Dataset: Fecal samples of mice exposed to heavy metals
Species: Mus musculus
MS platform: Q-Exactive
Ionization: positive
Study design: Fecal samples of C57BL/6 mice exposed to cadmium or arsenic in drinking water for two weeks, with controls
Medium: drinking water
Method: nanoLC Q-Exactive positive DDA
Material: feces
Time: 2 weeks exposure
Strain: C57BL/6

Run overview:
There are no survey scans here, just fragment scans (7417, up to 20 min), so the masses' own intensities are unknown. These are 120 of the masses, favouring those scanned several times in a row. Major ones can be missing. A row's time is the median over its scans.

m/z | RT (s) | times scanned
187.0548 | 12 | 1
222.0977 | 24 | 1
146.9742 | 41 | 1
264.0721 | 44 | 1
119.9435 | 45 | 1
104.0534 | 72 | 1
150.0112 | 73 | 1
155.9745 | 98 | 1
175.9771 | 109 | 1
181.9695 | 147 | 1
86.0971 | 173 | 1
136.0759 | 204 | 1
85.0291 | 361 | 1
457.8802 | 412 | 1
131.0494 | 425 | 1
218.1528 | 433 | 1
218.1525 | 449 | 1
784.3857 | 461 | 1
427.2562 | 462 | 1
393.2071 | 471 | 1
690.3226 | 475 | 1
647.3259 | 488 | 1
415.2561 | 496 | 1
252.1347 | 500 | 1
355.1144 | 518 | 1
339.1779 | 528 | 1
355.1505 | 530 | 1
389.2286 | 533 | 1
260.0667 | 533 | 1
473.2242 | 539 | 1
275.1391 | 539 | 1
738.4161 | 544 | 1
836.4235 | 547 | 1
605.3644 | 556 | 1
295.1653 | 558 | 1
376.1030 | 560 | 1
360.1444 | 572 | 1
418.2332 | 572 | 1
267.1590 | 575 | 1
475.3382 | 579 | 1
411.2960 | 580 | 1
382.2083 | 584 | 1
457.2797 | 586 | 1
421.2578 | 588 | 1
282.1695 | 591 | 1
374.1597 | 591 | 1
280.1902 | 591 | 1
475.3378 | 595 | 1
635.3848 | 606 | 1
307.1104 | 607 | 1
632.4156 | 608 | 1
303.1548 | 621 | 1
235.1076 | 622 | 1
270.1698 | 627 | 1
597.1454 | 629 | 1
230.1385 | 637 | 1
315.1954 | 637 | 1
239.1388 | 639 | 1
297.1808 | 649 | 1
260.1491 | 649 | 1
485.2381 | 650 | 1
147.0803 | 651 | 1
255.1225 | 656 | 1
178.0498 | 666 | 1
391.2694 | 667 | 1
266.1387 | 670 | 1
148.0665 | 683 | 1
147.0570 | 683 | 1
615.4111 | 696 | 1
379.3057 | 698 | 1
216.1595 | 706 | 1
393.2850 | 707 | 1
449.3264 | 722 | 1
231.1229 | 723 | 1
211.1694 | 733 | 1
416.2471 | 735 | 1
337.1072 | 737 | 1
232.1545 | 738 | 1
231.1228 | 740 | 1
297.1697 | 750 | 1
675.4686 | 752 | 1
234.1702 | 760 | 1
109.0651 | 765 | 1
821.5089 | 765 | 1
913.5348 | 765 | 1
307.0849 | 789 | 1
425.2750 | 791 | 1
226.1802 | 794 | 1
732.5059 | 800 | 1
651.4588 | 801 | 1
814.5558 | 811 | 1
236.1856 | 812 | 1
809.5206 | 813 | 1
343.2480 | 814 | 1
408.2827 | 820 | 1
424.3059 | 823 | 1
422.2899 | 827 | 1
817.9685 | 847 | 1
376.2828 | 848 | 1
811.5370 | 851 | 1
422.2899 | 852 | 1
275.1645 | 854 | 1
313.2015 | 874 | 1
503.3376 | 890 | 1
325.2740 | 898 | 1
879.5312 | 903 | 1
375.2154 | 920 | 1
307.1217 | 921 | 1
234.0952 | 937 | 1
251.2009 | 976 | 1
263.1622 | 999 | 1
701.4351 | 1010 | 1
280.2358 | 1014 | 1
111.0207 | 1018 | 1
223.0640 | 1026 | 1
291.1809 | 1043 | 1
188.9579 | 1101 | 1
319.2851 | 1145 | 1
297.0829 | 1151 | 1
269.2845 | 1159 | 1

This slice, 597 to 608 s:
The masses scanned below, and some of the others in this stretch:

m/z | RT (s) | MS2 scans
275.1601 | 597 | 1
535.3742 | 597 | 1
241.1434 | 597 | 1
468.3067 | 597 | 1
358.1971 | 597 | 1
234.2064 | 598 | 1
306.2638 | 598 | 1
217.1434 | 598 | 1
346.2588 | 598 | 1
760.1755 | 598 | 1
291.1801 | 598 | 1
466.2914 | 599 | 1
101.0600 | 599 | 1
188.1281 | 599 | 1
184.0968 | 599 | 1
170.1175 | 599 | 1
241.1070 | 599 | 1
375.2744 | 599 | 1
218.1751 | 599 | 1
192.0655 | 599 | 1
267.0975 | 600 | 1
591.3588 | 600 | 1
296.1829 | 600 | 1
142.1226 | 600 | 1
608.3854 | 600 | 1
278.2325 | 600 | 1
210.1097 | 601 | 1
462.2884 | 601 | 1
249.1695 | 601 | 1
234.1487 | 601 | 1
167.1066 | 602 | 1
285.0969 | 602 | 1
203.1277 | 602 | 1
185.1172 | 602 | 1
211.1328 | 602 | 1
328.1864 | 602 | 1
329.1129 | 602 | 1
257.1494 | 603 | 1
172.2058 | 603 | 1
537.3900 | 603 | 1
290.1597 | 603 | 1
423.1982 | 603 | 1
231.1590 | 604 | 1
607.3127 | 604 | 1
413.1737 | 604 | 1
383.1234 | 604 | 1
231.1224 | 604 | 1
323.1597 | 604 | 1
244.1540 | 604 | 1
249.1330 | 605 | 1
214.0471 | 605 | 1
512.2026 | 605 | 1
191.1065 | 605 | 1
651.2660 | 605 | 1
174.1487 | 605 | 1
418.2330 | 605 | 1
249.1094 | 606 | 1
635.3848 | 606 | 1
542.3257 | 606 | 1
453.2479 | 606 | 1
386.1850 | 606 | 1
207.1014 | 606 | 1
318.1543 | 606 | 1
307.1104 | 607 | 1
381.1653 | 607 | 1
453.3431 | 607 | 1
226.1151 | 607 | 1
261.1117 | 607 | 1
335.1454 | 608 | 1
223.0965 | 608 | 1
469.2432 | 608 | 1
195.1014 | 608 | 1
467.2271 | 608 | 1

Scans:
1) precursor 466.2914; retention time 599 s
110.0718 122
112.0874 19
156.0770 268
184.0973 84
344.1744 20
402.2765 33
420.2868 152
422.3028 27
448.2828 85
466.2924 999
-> Ion C24H40N3O6+, likely [M+H]+ of C24H39N3O6; structure open. A better scan would help confirm this.
Fragment ions: 466.2924 C24H40N3O6+ precursor; 448.2828 C24H38N3O5+; 422.3028 C23H40N3O4+; 420.2868 C23H38N3O4+; 402.2765 C23H36N3O3+; 184.0973 C9H14NO3+; 156.0770 C6H10N3O2+; 112.0874 C5H10N3+; 110.0718 C5H8N3+

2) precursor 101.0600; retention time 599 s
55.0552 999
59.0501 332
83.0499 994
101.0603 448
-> Level 3: related to the [M+H]+ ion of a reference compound, Cc1cc(O)c(C)o1, with -C (-12.0000 Da). That gives C5H8O2 ([M+H]+). The link is tentative.
Fragment ions: 101.0603 C5H9O2+ precursor; 83.0499 C5H7O+; 59.0501 C3H7O+; 55.0552 C4H7+

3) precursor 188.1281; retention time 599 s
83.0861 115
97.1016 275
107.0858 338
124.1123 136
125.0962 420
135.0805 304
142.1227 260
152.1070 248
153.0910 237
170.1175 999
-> [M+H]+ of C9H17NO3; best candidate, uncertain: 9-amino-9-oxononanoic acid, NC(=O)CCCCCCCC(=O)O. Likely class: Fatty Acyls.
Structure candidates for C9H17NO3 [M+H]+, most likely first: 53% 9-amino-9-oxononanoic acid, NC(=O)CCCCCCCC(=O)O; 7% 8-amino-7-oxononanoic acid, CC(N)C(=O)CCCCCC(=O)O; 5% 8-amino-2-methyl-8-oxooctanoic acid, CC(CCCCCC(N)=O)C(=O)O; 35% other
Fragment ions: 170.1175 C9H16NO2+; 153.0910 C9H13O2+; 152.1070 C9H14NO+; 142.1227 C8H16NO+; 135.0805 C9H11O+; 125.0962 C8H13O+; 124.1123 C8H14N+; 107.0858 C8H11+; 97.1016 C7H13+; 83.0861 C6H11+

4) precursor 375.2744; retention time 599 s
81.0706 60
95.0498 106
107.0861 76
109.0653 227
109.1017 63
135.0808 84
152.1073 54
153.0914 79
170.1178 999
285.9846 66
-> Tentative composition C20H39O6+. This spectrum alone may not be enough to confirm it. Much of the strong signal is not assigned to this ion.

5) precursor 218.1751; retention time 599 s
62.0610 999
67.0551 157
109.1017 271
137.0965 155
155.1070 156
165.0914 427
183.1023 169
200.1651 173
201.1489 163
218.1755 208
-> Ion C11H24NO3+, likely [M+H]+ of C11H23NO3; structure open.
Structure candidates for C11H23NO3 [M+H]+, most likely first: 14% O=C(CCCCCCCCO)NCCO (in silico); 86% other
Fragment ions: 218.1755 C11H24NO3+ precursor; 201.1489 C11H21O3+; 200.1651 C11H22NO2+; 155.1070 C9H15O2+; 137.0965 C9H13O+; 109.1017 C8H13+; 67.0551 C5H7+; 62.0610 C2H8NO+

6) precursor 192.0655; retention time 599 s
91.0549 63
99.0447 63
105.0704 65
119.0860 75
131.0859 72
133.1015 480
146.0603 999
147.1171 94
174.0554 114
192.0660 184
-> Ion C10H10NO3+, likely [M+H]+ of C10H9NO3; structure open.
Structure candidates for C10H9NO3 [M+H]+, most likely first: 42% 5-hydroxyindole-3-acetic acid, O=C(O)Cc1c[nH]c2ccc(O)cc12; 12% (2-oxo-2,3-dihydro-1H-indol-3-yl)acetic acid, O=C(O)CC1C(O)=Nc2ccccc21; 46% other
Fragment ions: 192.0660 C10H10NO3+ precursor; 174.0554 C10H8NO2+; 146.0603 C9H8NO+; 105.0704 C8H9+; 99.0447 C5H7O2+; 91.0549 C7H7+

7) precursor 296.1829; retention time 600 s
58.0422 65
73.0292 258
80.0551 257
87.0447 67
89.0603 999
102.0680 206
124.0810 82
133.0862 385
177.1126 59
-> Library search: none. No formula scored well. Small ions: 89.0603 C4H9O2+, 87.0447 C4H7O2+, 73.0292 C3H5O2+. Often a marker: 89.0603 (polyethylene glycol unit); isomers are possible.

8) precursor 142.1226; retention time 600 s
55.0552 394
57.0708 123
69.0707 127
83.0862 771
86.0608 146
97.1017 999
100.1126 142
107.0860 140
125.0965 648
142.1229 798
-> Tentative composition C8H16NO+.
Fragment ions: 142.1229 C8H16NO+ precursor; 125.0965 C8H13O+; 107.0860 C8H11+; 100.1126 C6H14N+; 97.1017 C7H13+; 86.0608 C4H8NO+; 83.0862 C6H11+; 69.0707 C5H9+; 57.0708 C4H9+; 55.0552 C4H7+

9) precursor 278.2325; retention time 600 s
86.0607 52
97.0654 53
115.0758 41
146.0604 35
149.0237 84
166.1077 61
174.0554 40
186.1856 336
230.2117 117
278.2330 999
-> Tentative composition C14H32NO4+.
Fragment ions: 278.2330 C14H32NO4+ precursor; 230.2117 C13H28NO2+; 186.1856 C11H24NO+; 166.1077 C6H16NO4+; 115.0758 C6H11O2+; 97.0654 C6H9O+; 86.0607 C4H8NO+

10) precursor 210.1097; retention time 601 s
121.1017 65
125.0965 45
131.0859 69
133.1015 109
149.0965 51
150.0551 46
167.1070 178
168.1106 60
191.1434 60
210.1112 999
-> Appears at about the same time as scan 3, and the two masses fit one molecule, C9H17NO3, as [M+H]+ there and [M+Na]+ here. That would make the ion C9H17NNaO3+.

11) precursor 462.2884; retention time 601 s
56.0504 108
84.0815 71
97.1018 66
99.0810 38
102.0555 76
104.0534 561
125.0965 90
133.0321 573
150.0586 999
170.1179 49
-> Tentative composition C23H44NO6S+.
Fragment ions: 170.1179 C9H16NO2+; 150.0586 C5H12NO2S+; 133.0321 C5H9O2S+; 125.0965 C8H13O+; 104.0534 C4H10NS+; 102.0555 C4H8NO2+; 97.1018 C7H13+; 84.0815 C5H10N+; 56.0504 C3H6N+

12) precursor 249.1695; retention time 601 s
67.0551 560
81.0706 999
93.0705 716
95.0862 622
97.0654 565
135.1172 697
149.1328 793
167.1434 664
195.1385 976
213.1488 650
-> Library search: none. No formula scored well. Neutral losses: 2 H2O to 213.1488, 3 H2O to 195.1385. Small ions: 95.0862 C7H11+, 93.0705 C7H9+, 81.0706 C6H9+, 67.0551 C5H7+.

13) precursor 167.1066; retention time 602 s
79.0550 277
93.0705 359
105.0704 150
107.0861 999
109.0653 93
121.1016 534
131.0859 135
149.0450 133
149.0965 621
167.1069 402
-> Ion formula C10H15O2+; adduct and structure open.
Fragment ions: 167.1069 C10H15O2+ precursor; 149.0965 C10H13O+; 131.0859 C10H11+; 121.1016 C9H13+; 109.0653 C7H9O+; 107.0861 C8H11+; 105.0704 C8H9+; 93.0705 C7H9+; 79.0550 C6H7+

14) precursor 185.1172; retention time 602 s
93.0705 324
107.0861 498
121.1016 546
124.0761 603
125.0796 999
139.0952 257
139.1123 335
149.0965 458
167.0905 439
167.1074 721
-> Ion C10H17O3+, likely [M+H]+ of C10H16O3; structure open.
Fragment ions: 167.1074 C10H15O2+; 149.0965 C10H13O+; 139.1123 C9H15O+; 121.1016 C9H13+; 107.0861 C8H11+; 93.0705 C7H9+

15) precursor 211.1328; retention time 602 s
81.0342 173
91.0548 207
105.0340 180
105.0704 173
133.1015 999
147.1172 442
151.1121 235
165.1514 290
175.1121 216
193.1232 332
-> [M+H]+ of C12H18O3, probably Jasmonic acid, CCC=CCC1C(=O)CCC1CC(=O)O.
Structure candidates for C12H18O3 [M+H]+, most likely first: 79% Jasmonic acid, CCC=CCC1C(=O)CCC1CC(=O)O; 21% other
Fragment ions: 193.1232 C12H17O2+; 175.1121 C12H15O+; 151.1121 C10H15O+ (*C1CCC(=O)C1CC=CCC); 147.1172 C11H15+; 133.1015 C10H13+; 105.0704 C8H9+; 105.0340 C7H5O+; 91.0548 C7H7+; 81.0342 C5H5O+

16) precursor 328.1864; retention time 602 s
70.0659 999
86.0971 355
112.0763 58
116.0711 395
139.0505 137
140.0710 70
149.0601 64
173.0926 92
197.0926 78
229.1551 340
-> Ion C15H26N3O5+, likely [M+H]+ of C15H25N3O5; structure open.
Fragment ions: 229.1551 C11H21N2O3+; 197.0926 C9H13N2O3+; 173.0926 C7H13N2O3+; 149.0601 C9H9O2+; 140.0710 C7H10NO2+; 139.0505 C6H7N2O2+; 116.0711 C5H10NO2+; 112.0763 C6H10NO+; 86.0971 C5H12N+; 70.0659 C4H8N+

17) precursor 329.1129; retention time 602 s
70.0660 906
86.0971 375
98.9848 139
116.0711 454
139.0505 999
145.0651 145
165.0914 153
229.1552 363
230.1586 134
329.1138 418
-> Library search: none. No formula scored well. Small ions: 139.0505 C6H7N2O2+, 116.0711 C5H10NO2+, 86.0971 C5H12N+, 70.0660 C4H8N+. Often a marker: 86.0971 (leucine or isoleucine immonium), 70.0660 (proline immonium); isomers are possible.

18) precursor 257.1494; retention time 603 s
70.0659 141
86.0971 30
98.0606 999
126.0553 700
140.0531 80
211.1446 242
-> Ion C12H21N2O4+, likely [M+H]+ of C12H20N2O4; structure open. Likely class: Carboxylic acids and derivatives.
Structure candidates for C12H20N2O4 [M+H]+, most likely first: 16% CCC(C)C(NC(=O)CN1CCCC1=O)C(=O)O; 12% CCC(C)C(NC(=O)C1CCCN1C=O)C(=O)O (in silico); 72% other
Fragment ions: 211.1446 C11H19N2O2+; 126.0553 C6H8NO2+; 98.0606 C5H8NO+; 70.0659 C4H8N+

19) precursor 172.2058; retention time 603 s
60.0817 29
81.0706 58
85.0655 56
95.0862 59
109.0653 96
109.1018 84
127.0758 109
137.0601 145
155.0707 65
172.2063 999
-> Tentative composition C11H26N+.

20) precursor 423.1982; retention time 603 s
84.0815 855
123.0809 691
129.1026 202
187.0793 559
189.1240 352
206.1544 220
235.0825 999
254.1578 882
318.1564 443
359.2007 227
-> Ion C18H35N2O5S2+, likely [M+H]+ of C18H34N2O5S2; structure open. Likely class: Carboxylic acids and derivatives.
Fragment ions: 359.2007 C17H31N2O4S+; 318.1564 C15H28NO2S2+; 254.1578 C14H24NOS+; 235.0825 C10H19O2S2+; 206.1544 C13H20NO+; 189.1240 C8H17N2O3+; 187.0793 C9H15O2S+; 129.1026 C6H13N2O+; 123.0809 C8H11O+; 84.0815 C5H10N+

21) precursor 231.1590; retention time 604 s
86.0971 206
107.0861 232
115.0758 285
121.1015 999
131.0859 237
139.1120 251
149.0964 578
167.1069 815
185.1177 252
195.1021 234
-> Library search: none. No formula scored well. Neutral losses: C2H6O to 185.1177. Small ions: 86.0971 C5H12N+. Often a marker: 86.0971 (leucine or isoleucine immonium); isomers are possible.

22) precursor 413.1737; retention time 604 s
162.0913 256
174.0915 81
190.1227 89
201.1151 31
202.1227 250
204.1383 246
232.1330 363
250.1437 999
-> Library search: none. Tentative formulas, best first: C19H29N2O6S+ 0.11.

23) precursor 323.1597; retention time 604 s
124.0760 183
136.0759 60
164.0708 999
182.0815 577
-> Tentative composition C16H23N2O5+.
Fragment ions: 182.0815 C9H12NO3+; 164.0708 C9H10NO2+; 136.0759 C8H10NO+; 124.0760 C7H10NO+

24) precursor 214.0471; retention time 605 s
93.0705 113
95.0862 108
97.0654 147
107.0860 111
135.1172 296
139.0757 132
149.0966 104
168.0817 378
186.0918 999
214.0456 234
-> Ion formula C10H9NNaO3+; adduct and structure open. Another ion of the same compound would help confirm this. Much of the strong signal is not assigned to this ion.

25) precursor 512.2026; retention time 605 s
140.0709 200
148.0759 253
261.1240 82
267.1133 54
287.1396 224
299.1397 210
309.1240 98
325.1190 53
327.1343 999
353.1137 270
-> Tentative composition C26H30N3O8+.
Fragment ions: 353.1137 C19H17N2O5+; 327.1343 C18H19N2O4+; 325.1190 C18H17N2O4+; 309.1240 C18H17N2O3+; 299.1397 C17H19N2O3+; 287.1396 C16H19N2O3+; 267.1133 C16H15N2O2+; 261.1240 C14H17N2O3+; 148.0759 C9H10NO+; 140.0709 C7H10NO2+

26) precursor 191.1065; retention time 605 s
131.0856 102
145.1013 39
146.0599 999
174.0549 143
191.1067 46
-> Ion formula C12H15O2+; adduct and structure open. A better scan would help confirm this. Much of the strong signal is not assigned to this ion.

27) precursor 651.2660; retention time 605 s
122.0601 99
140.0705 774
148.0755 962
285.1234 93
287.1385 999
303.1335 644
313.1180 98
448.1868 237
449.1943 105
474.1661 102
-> Ion C33H39N4O10+, likely [M+H]+ of C33H38N4O10; structure open.
Fragment ions: 474.1661 C26H24N3O6+; 449.1943 C22H29N2O8+; 448.1868 C25H26N3O5+; 313.1180 C17H17N2O4+; 303.1335 C16H19N2O4+; 285.1234 C16H17N2O3+; 148.0755 C9H10NO+; 140.0705 C7H10NO2+; 122.0601 C7H8NO+

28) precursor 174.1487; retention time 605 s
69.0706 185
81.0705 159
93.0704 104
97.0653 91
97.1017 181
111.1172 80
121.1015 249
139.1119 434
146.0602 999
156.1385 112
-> Tentative composition C9H20NO2+.
Structure candidates, most likely first: 10% -Nonanolactone, CCCCCC1CCC(=O)O1 as [M+NH4]+; 8% 3-hydroxynonanamide, CCCCCCC(O)CC(N)=O as [M+H]+; 4% 4-hexyloxetan-2-one, CCCCCCC1CC(=O)O1 as [M+NH4]+; 78% other
Fragment ions: 156.1385 C9H18NO+; 139.1119 C9H15O+; 121.1015 C9H13+; 111.1172 C8H15+; 97.1017 C7H13+; 97.0653 C6H9O+; 93.0704 C7H9+; 81.0705 C6H9+; 69.0706 C5H9+

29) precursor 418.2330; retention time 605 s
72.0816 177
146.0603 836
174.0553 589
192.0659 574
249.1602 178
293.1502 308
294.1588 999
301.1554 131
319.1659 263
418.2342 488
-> Tentative composition C22H32N3O5+.
Fragment ions: 418.2342 C22H32N3O5+ precursor; 319.1659 C17H23N2O4+; 301.1554 C17H21N2O3+; 294.1588 C15H22N2O4+•; 293.1502 C15H21N2O4+; 249.1602 C14H21N2O2+; 192.0659 C10H10NO3+; 174.0553 C10H8NO2+; 146.0603 C9H8NO+; 72.0816 C4H10N+

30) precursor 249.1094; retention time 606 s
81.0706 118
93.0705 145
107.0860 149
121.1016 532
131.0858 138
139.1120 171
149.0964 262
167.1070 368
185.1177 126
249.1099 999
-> [M+Na]+ of C12H18O4; best candidate, uncertain: 12-hydroxyjasmonic acid, O=C(O)CC1CCC(=O)C1CC=CCCO. Another ion of the same compound would help confirm this.
Fragment ions: 249.1099 C12H18NaO4+ precursor; 185.1177 C10H17O3+; 167.1070 C10H15O2+; 149.0964 C10H13O+; 139.1120 C9H15O+; 131.0858 C10H11+; 121.1016 C9H13+; 107.0860 C8H11+; 93.0705 C7H9+; 81.0706 C6H9+

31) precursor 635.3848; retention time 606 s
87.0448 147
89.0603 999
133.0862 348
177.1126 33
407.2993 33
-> [M+H]+ of C28H58O15, probably HO-PEG14-OH, OCCOCCOCCOCCOCCOCCOCCOCCOCCOCCOCCOCCOCCOCCO. Likely class: Organooxygen compounds.
Structure candidates for C28H58O15 [M+H]+, most likely first: 82% HO-PEG14-OH, OCCOCCOCCOCCOCCOCCOCCOCCOCCOCCOCCOCCOCCOCCO; 18% other
Fragment ions: 133.0862 C6H13O3+ (*CCOCCOCCO); 89.0603 C4H9O2+ (*CCOCCO); 87.0448 C4H7O2+

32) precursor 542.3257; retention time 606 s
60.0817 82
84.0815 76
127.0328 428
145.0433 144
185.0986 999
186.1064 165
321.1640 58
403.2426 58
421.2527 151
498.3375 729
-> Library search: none. No formula scored well. Neutral losses: CO2 to 498.3375. Small ions: 84.0815 C5H10N+, 60.0817 C3H10N+.

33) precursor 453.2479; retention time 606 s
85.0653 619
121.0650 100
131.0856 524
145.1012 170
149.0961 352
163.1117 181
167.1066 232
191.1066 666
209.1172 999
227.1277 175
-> Tentative composition C24H37O8+.
Fragment ions: 227.1277 C12H19O4+; 209.1172 C12H17O3+; 191.1066 C12H15O2+; 167.1066 C10H15O2+; 163.1117 C11H15O+; 149.0961 C10H13O+; 145.1012 C11H13+; 131.0856 C10H11+; 121.0650 C8H9O+; 85.0653 C5H9O+

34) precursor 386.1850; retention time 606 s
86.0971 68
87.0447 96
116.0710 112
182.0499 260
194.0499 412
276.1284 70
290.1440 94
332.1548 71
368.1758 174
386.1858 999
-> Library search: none. Tentative formulas, best first: C15H32NO8S+ 0.24; C15H34NO6P2+ 0.13. Neutral losses: H2O to 368.1758, 3 H2O to 332.1548. Small ions: 116.0710 C5H10NO2+, 87.0447 C4H7O2+, 86.0971 C5H12N+. Often a marker: 86.0971 (leucine or isoleucine immonium); isomers are possible.

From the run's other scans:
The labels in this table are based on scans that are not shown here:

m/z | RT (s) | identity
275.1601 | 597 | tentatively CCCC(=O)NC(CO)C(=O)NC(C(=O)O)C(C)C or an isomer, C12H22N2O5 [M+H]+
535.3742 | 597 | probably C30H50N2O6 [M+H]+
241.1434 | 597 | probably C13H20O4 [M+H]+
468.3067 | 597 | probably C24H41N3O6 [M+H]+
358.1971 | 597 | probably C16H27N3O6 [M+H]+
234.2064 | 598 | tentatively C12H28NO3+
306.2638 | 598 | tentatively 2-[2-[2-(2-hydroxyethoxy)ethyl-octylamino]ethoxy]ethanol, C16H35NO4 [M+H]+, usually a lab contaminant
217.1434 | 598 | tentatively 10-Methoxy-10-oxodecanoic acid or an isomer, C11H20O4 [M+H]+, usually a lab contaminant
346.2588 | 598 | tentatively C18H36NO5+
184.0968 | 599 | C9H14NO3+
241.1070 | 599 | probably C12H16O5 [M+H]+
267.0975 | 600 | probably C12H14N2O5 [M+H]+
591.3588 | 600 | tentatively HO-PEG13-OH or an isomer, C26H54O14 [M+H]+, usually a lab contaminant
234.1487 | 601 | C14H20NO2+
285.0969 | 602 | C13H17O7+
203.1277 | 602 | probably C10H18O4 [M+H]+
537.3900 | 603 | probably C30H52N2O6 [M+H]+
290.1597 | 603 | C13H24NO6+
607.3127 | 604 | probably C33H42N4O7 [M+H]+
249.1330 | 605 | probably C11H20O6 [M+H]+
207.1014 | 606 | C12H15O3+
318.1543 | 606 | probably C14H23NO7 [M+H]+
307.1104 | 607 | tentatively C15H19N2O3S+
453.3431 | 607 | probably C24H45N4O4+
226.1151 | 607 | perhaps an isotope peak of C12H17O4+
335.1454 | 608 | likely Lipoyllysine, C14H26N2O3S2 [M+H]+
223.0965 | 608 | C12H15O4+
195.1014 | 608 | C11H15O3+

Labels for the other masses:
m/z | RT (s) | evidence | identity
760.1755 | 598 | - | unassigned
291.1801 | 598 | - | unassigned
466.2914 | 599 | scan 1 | probably C24H39N3O6 [M+H]+
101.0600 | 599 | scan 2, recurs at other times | probably C5H8O2 [M+H]+ (perhaps background, or a peak's tail)
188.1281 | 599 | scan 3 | tentatively 9-amino-9-oxononanoic acid, C9H17NO3 [M+H]+
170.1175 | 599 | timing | probably [M+H-H2O]+ of the molecule that gives 188.1281 (tentatively 9-amino-9-oxononanoic acid)
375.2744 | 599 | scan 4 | tentatively C20H39O6+ (the spectrum may be mixed)
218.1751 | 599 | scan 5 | probably C11H23NO3 [M+H]+
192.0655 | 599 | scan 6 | probably C10H9NO3 [M+H]+
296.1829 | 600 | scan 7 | unassigned
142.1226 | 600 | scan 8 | tentatively C8H16NO+
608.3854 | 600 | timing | probably [M+NH4]+ of the molecule that gives 591.3588 (tentatively HO-PEG13-OH or an isomer), usually a lab contaminant
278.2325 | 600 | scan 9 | tentatively C14H32NO4+
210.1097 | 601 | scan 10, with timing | probably [M+Na]+ of the molecule that gives 188.1281 (tentatively 9-amino-9-oxononanoic acid)
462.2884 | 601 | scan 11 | tentatively C23H44NO6S+
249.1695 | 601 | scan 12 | unassigned
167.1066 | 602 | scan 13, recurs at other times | C10H15O2+ (perhaps background, or a peak's tail)
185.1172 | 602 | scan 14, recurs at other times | probably C10H16O3 [M+H]+ (perhaps background, or a peak's tail)
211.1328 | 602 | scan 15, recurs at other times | likely Jasmonic acid, C12H18O3 [M+H]+ (perhaps background, or a peak's tail)
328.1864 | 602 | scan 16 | probably C15H25N3O5 [M+H]+
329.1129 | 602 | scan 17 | unassigned
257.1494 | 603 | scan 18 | probably C12H20N2O4 [M+H]+
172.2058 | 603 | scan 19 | tentatively C11H26N+
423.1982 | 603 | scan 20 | probably C18H34N2O5S2 [M+H]+
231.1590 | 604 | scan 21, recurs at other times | unassigned (perhaps background, or a peak's tail)
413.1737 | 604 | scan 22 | unassigned
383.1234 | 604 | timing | probably [2M+H]+ of the molecule that gives 192.0655 (C10H9NO3)
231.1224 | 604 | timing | probably [M+H-H2O]+ of the molecule that gives 249.1330 (C11H20O6)
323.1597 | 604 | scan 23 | tentatively C16H23N2O5+
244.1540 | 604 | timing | probably [M+NH4]+ of the molecule that gives 249.1094 (tentatively 12-hydroxyjasmonic acid)
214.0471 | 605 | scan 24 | probably C10H9NNaO3+ (the spectrum may be mixed)
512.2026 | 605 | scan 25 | tentatively C26H30N3O8+
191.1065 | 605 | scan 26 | probably C12H15O2+ (the spectrum may be mixed)
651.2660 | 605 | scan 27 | probably C33H38N4O10 [M+H]+
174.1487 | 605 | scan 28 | tentatively C9H20NO2+
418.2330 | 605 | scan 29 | tentatively C22H32N3O5+
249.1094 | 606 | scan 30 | tentatively 12-hydroxyjasmonic acid, C12H18O4 [M+Na]+
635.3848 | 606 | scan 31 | likely HO-PEG14-OH, C28H58O15 [M+H]+, usually a lab contaminant
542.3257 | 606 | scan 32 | unassigned
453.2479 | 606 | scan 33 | tentatively C24H37O8+
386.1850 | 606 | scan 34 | unassigned
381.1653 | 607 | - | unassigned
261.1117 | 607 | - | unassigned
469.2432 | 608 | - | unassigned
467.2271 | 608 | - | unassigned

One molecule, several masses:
- At 599 s, 3 masses probably come from one molecule, tentatively 9-amino-9-oxononanoic acid (C9H17NO3): 188.1281 [M+H]+, 210.1097 [M+Na]+ and 170.1175 [M+H-H2O]+.
- At 599 s, 2 masses probably come from one molecule, C10H9NO3: 192.0655 [M+H]+ and 383.1234 [2M+H]+.
- At 600 s, 2 masses probably come from one molecule, tentatively HO-PEG13-OH or an isomer (C26H54O14), usually a lab contaminant: 591.3588 [M+H]+ and 608.3854 [M+NH4]+.
- At 605 s, 2 masses probably come from one molecule, C11H20O6: 249.1330 [M+H]+ and 231.1224 [M+H-H2O]+.
- At 606 s, 2 masses probably come from one molecule, tentatively 12-hydroxyjasmonic acid (C12H18O4): 249.1094 [M+Na]+ and 244.1540 [M+NH4]+.